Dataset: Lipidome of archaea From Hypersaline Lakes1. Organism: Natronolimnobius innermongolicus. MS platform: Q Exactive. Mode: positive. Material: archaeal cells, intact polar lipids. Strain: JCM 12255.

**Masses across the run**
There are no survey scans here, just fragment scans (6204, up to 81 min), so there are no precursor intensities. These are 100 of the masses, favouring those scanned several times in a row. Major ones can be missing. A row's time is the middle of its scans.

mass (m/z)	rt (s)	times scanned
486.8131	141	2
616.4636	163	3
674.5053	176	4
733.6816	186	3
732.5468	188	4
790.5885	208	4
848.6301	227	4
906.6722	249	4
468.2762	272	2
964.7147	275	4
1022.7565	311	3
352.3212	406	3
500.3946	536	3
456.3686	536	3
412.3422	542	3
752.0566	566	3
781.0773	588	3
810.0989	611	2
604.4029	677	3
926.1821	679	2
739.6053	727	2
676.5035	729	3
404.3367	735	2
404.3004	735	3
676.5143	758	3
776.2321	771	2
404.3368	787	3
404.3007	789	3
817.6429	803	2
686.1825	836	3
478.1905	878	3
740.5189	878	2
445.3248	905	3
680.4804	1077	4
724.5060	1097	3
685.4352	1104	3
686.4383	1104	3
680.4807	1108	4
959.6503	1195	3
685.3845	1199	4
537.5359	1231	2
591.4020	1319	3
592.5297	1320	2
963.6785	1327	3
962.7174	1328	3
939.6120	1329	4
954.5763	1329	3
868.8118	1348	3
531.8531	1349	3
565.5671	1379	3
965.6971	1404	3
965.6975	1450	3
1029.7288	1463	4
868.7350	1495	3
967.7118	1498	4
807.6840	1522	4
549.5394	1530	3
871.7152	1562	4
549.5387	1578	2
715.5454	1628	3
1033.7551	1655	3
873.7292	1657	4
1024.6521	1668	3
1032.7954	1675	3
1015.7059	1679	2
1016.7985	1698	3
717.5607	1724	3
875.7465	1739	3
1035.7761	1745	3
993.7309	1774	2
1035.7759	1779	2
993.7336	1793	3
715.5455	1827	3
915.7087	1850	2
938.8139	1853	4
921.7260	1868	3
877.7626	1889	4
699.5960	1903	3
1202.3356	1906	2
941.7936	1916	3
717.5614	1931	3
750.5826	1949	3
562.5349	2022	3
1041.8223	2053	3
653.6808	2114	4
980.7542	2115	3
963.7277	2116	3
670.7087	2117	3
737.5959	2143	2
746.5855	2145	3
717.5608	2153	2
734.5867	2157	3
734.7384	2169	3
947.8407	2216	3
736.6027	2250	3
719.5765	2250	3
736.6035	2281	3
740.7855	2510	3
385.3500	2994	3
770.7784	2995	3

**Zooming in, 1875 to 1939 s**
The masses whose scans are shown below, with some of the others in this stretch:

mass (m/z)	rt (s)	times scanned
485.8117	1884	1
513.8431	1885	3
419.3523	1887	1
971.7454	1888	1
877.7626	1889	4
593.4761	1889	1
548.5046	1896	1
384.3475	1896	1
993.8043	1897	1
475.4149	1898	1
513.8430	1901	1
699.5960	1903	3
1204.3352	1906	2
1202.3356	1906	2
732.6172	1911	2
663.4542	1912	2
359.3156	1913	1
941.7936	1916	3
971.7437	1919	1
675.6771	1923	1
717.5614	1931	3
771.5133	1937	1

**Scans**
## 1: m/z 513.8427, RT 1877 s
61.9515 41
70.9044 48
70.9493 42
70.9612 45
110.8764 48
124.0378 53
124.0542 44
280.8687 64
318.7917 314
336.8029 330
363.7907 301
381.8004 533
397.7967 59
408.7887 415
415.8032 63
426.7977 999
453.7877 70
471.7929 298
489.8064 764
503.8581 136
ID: Reads as inorganic or metal-containing ion. Estimated probability 0.80.

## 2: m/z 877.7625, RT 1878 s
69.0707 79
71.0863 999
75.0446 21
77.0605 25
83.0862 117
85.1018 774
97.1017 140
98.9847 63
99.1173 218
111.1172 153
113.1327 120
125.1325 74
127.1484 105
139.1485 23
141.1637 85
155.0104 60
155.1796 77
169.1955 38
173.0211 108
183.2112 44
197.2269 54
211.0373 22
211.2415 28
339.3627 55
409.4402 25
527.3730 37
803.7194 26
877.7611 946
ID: Small ions: 127.1484 C9H19+, 125.1325 C9H17+, 113.1327 C8H17+, 111.1172 C8H15+, 99.1173 C7H15+, 97.1017 C7H13+, 85.1018 C6H13+, 83.0862 C6H11+, 71.0863 C5H11+, 69.0707 C5H9+. Formula: undetermined. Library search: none.

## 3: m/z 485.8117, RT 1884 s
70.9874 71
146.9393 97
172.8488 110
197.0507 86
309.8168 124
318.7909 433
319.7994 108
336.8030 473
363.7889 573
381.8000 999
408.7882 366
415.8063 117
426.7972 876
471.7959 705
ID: Reads as inorganic or metal-containing ion. Estimated probability 0.80.

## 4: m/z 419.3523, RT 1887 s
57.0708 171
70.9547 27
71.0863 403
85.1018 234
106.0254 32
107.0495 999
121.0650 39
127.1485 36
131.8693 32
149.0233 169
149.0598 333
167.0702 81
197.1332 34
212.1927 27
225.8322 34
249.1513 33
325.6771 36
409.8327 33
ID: Likely formula C27H46O3 ([M+H]+, ion C27H47O3+). Estimated probability 0.99. Likely class: Fatty Acyls.
Peak formulas, by exact mass:
  57.0708 C4H9+
  71.0863 C5H11+
  85.1018 C6H13+
  107.0495 C7H7O+
  149.0598 C9H9O2+
  167.0702 C9H11O3+
Possible structures for C27H46O3 [M+H]+ (probability):
  octadecyl 3-(4-hydroxyphenyl)propanoate, CCCCCCCCCCCCCCCCCCOC(=O)CCc1ccc(O)cc1 29%
  something else 71%

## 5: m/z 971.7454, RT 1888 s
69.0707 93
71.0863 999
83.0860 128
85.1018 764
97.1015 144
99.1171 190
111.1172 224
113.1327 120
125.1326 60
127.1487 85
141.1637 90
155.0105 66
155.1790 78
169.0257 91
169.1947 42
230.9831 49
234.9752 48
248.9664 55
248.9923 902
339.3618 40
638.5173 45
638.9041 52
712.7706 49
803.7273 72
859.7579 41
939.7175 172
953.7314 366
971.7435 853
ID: Small ions: 169.0257 C6H5N2O4+, 127.1487 C9H19+, 125.1326 C9H17+, 113.1327 C8H17+, 111.1172 C8H15+, 99.1171 C7H15+, 97.1015 C7H13+, 85.1018 C6H13+, 83.0860 C6H11+, 71.0863 C5H11+, 69.0707 C5H9+. Formula: undetermined. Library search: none.

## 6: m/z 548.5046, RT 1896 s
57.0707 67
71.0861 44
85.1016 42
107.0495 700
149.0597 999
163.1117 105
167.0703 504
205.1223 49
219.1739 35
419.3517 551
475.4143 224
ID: [M+NH4]+ of C35H62O3; probably Irganox 1076, CCCCCCCCCCCCCCCCCCOC(=O)CCc1cc(C(C)(C)C)c(O)c(C(C)(C)C)c1 or a near isomer. Estimated probability 0.73.
Peak formulas, by exact mass:
  57.0707 C4H9+
  71.0861 C5H11+
  85.1016 C6H13+
  107.0495 C7H7O+
  149.0597 C9H9O2+
  163.1117 C11H15O+
  167.0703 C9H11O3+
  205.1223 C13H17O2+

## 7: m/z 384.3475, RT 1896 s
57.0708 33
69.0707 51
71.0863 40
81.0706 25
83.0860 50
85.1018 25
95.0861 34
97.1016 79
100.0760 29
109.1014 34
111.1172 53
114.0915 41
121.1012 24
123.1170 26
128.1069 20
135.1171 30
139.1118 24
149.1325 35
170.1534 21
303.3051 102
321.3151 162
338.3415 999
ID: Composition C23H46NO3+; not identified further.

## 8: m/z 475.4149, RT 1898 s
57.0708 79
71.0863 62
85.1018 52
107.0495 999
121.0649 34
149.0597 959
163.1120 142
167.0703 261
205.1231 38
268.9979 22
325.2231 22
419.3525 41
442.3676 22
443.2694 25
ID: [M+H]+ of C31H54O3; probably octadecyl 3-(3-tert-butyl-4-hydroxyphenyl)propanoate, CCCCCCCCCCCCCCCCCCOC(=O)CCc1ccc(O)c(C(C)(C)C)c1 or a near isomer. Estimated probability 0.71. Likely class: Fatty Acyls.
Peak formulas, by exact mass:
  57.0708 C4H9+
  71.0863 C5H11+
  85.1018 C6H13+
  107.0495 C7H7O+
  149.0597 C9H9O2+
  163.1120 C11H15O+
  167.0703 C9H11O3+

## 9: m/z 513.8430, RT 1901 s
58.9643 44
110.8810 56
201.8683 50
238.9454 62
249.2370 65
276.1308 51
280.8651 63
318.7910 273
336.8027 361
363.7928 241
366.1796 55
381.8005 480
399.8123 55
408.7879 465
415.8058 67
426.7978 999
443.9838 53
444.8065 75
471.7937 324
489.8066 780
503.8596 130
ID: Reads as inorganic or metal-containing ion. Estimated probability 0.80.

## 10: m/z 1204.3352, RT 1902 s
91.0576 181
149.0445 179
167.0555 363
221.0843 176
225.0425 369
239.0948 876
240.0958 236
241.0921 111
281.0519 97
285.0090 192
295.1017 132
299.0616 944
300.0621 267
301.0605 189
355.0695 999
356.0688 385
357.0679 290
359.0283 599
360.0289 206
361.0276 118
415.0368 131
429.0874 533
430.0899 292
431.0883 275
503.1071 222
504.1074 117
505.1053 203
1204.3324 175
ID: Reads as siloxane background ion. Estimated probability 0.95.

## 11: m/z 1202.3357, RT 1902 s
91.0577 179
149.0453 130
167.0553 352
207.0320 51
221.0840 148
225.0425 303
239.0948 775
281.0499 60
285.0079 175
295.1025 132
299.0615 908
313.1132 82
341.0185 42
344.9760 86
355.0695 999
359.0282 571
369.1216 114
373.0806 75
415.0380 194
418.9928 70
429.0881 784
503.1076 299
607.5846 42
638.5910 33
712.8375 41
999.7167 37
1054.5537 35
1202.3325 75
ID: Reads as siloxane background ion. Estimated probability 0.95.

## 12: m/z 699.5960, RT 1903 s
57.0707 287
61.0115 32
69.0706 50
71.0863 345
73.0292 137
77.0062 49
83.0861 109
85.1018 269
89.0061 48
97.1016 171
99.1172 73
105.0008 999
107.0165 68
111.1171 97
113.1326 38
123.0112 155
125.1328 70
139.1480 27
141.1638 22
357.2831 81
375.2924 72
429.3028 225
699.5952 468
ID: Likely formula C42H82O5S ([M+H]+, ion C42H83O5S+). Estimated probability 0.87. Likely class: Carboxylic acids and derivatives.
Peak formulas, by exact mass:
  57.0707 C4H9+
  69.0706 C5H9+
  71.0863 C5H11+
  73.0292 C3H5O2+
  77.0062 C2H5OS+
  83.0861 C6H11+
  85.1018 C6H13+
  89.0061 C3H5OS+
  97.1016 C7H13+
  99.1172 C7H15+
  105.0008 C3H5O2S+
  107.0165 C3H7O2S+
  111.1171 C8H15+
  123.0112 C3H7O3S+
  125.1328 C9H17+
  357.2831 C21H41O2S+
  375.2924 C24H39O3+
  699.5952 precursor

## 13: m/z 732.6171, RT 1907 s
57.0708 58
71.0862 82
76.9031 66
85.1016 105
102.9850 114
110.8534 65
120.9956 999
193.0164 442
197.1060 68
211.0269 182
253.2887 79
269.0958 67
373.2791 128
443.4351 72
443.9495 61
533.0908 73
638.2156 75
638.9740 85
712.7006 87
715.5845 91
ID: Small ions: 85.1016 C6H13+, 71.0862 C5H11+. Formula: undetermined. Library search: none.

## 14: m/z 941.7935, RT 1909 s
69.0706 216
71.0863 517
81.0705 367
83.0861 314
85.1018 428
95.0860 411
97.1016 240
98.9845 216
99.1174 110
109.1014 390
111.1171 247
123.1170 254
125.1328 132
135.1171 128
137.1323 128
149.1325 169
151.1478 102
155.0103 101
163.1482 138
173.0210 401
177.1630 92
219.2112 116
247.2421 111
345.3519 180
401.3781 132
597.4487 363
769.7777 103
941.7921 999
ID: Small ions: 135.1171 C10H15+, 125.1328 C9H17+, 123.1170 C9H15+, 111.1171 C8H15+, 109.1014 C8H13+, 99.1174 C7H15+, 97.1016 C7H13+, 95.0860 C7H11+, 85.1018 C6H13+, 83.0861 C6H11+, 81.0705 C6H9+, 71.0863 C5H11+, 69.0706 C5H9+. Formula: undetermined. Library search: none.

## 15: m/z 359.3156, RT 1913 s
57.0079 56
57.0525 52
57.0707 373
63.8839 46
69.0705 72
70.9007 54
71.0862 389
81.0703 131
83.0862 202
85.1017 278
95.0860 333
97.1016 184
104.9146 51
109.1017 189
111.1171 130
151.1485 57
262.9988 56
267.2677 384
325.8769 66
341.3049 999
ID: Likely the lipid MG 18:0 (C21H42O4, [M+H]+). Estimated probability 0.74.
Peak formulas, by exact mass:
  57.0707 C4H9+
  69.0705 C5H9+
  71.0862 C5H11+
  81.0703 C6H9+
  83.0862 C6H11+
  85.1017 C6H13+
  95.0860 C7H11+
  97.1016 C7H13+
  109.1017 C8H13+
  111.1171 C8H15+
  151.1485 C11H19+

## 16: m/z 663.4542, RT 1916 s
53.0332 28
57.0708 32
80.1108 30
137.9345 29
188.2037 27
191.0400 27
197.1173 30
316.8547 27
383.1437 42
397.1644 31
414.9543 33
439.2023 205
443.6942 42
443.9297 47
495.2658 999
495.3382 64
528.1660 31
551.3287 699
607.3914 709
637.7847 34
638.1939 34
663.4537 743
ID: [M+H]+ of C42H63O4P, probably Tris(2,4-di-tert-butylphenyl)phosphate, CC(C)(C)c1ccc(OP(=O)(Oc2ccc(C(C)(C)C)cc2C(C)(C)C)Oc2ccc(C(C)(C)C)cc2C(C)(C)C)c(C(C)(C)C)c1.

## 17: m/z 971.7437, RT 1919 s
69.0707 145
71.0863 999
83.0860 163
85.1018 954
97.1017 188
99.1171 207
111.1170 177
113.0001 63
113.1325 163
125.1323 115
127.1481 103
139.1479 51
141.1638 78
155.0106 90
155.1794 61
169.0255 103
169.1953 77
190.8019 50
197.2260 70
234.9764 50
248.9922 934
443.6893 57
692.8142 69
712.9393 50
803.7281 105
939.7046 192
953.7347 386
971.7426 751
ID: Losses from the precursor: H2O to 953.7347. Small ions: 169.1953 C12H25+, 169.0255 C6H5N2O4+, 113.1325 C8H17+, 111.1170 C8H15+, 99.1171 C7H15+, 97.1017 C7H13+, 85.1018 C6H13+, 83.0860 C6H11+, 71.0863 C5H11+, 69.0707 C5H9+. Formula: undetermined. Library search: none.

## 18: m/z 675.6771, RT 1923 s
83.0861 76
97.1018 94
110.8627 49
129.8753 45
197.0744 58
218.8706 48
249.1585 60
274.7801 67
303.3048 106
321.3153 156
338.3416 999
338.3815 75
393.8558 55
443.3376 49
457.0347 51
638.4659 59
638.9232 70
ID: The ion at 338.3416 would be the monomer if this is a proton-bound dimer. Small ions: 97.1018 C7H13+, 83.0861 C6H11+. Formula: undetermined. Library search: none.

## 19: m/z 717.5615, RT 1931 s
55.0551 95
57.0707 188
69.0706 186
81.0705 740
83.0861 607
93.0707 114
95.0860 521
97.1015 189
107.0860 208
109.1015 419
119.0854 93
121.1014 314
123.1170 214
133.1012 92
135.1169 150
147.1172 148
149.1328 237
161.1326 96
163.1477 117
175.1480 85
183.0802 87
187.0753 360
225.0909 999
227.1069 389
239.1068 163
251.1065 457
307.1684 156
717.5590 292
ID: Likely formula C51H72O2 ([M+H]+, ion C51H73O2+). Estimated probability 0.82. Likely class: Prenol lipids.
Peak formulas, by exact mass:
  55.0551 C4H7+
  57.0707 C4H9+
  69.0706 C5H9+
  81.0705 C6H9+
  83.0861 C6H11+
  93.0707 C7H9+
  95.0860 C7H11+
  97.1015 C7H13+
  107.0860 C8H11+
  109.1015 C8H13+
  119.0854 C9H11+
  121.1014 C9H13+
  123.1170 C9H15+
  133.1012 C10H13+
  135.1169 C10H15+
  147.1172 C11H15+
  149.1328 C11H17+
  161.1326 C12H17+
  175.1480 C13H19+
  187.0753 C12H11O2+
  227.1069 C15H15O2+
  717.5590 precursor
Possible structures for C51H72O2 [M+H]+ (probability):
  MK-8, CC(C)=CCCC(C)=CCCC(C)=CCCC(C)=CCCC(C)=CCCC(C)=CCCC(C)=CCCC(C)=CCC1=C(C)C(=O)c2ccccc2C1=O 10%
  CCC(C)=CCCC(C)=CCCC(C)=CCCC(C)=CCCC(C)=CCCC(C)=CCCC(C)=CCCC(C)=CCC1=CC(=O)c2ccccc2C1=O 10%
  something else 80%

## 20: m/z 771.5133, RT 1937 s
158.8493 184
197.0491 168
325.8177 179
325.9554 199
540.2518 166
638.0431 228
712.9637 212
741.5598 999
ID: Tentative composition C51H72KO3+. Another ion of the same compound would help confirm this.

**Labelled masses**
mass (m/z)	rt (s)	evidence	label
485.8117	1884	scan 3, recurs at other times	probably an inorganic or metal-containing ion (perhaps background, or a peak's tail)
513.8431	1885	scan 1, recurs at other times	probably an inorganic or metal-containing ion (perhaps background, or a peak's tail)
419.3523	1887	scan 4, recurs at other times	probably C27H46O3 [M+H]+ (perhaps background, or a peak's tail)
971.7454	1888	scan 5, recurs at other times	not assigned (perhaps background, or a peak's tail)
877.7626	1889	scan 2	not assigned
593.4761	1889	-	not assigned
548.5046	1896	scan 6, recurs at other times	likely Irganox 1076 or an isomer, C35H62O3 [M+NH4]+, usually a lab contaminant (perhaps background, or a peak's tail)
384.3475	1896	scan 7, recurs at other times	probably C23H46NO3+ (perhaps background, or a peak's tail)
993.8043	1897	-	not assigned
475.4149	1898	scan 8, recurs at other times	likely octadecyl 3-(3-tert-butyl-4-hydroxyphenyl)propanoate or an isomer, C31H54O3 [M+H]+, usually a lab contaminant (perhaps background, or a peak's tail)
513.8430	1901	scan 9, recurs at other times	probably an inorganic or metal-containing ion (perhaps background, or a peak's tail)
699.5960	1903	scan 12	probably C42H82O5S [M+H]+
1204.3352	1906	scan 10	probably a siloxane background ion
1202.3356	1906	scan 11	probably a siloxane background ion
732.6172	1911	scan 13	not assigned
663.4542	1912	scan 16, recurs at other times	likely Tris(2,4-di-tert-butylphenyl)phosphate, C42H63O4P [M+H]+, usually a lab contaminant (perhaps background, or a peak's tail)
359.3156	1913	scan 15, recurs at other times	likely MG 18:0, C21H42O4 [M+H]+ (perhaps background, or a peak's tail)
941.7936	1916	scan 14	not assigned
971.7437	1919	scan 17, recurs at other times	not assigned (perhaps background, or a peak's tail)
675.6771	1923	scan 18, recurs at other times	not assigned (perhaps background, or a peak's tail)
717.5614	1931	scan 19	probably C51H72O2 [M+H]+
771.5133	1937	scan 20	tentatively C51H72KO3+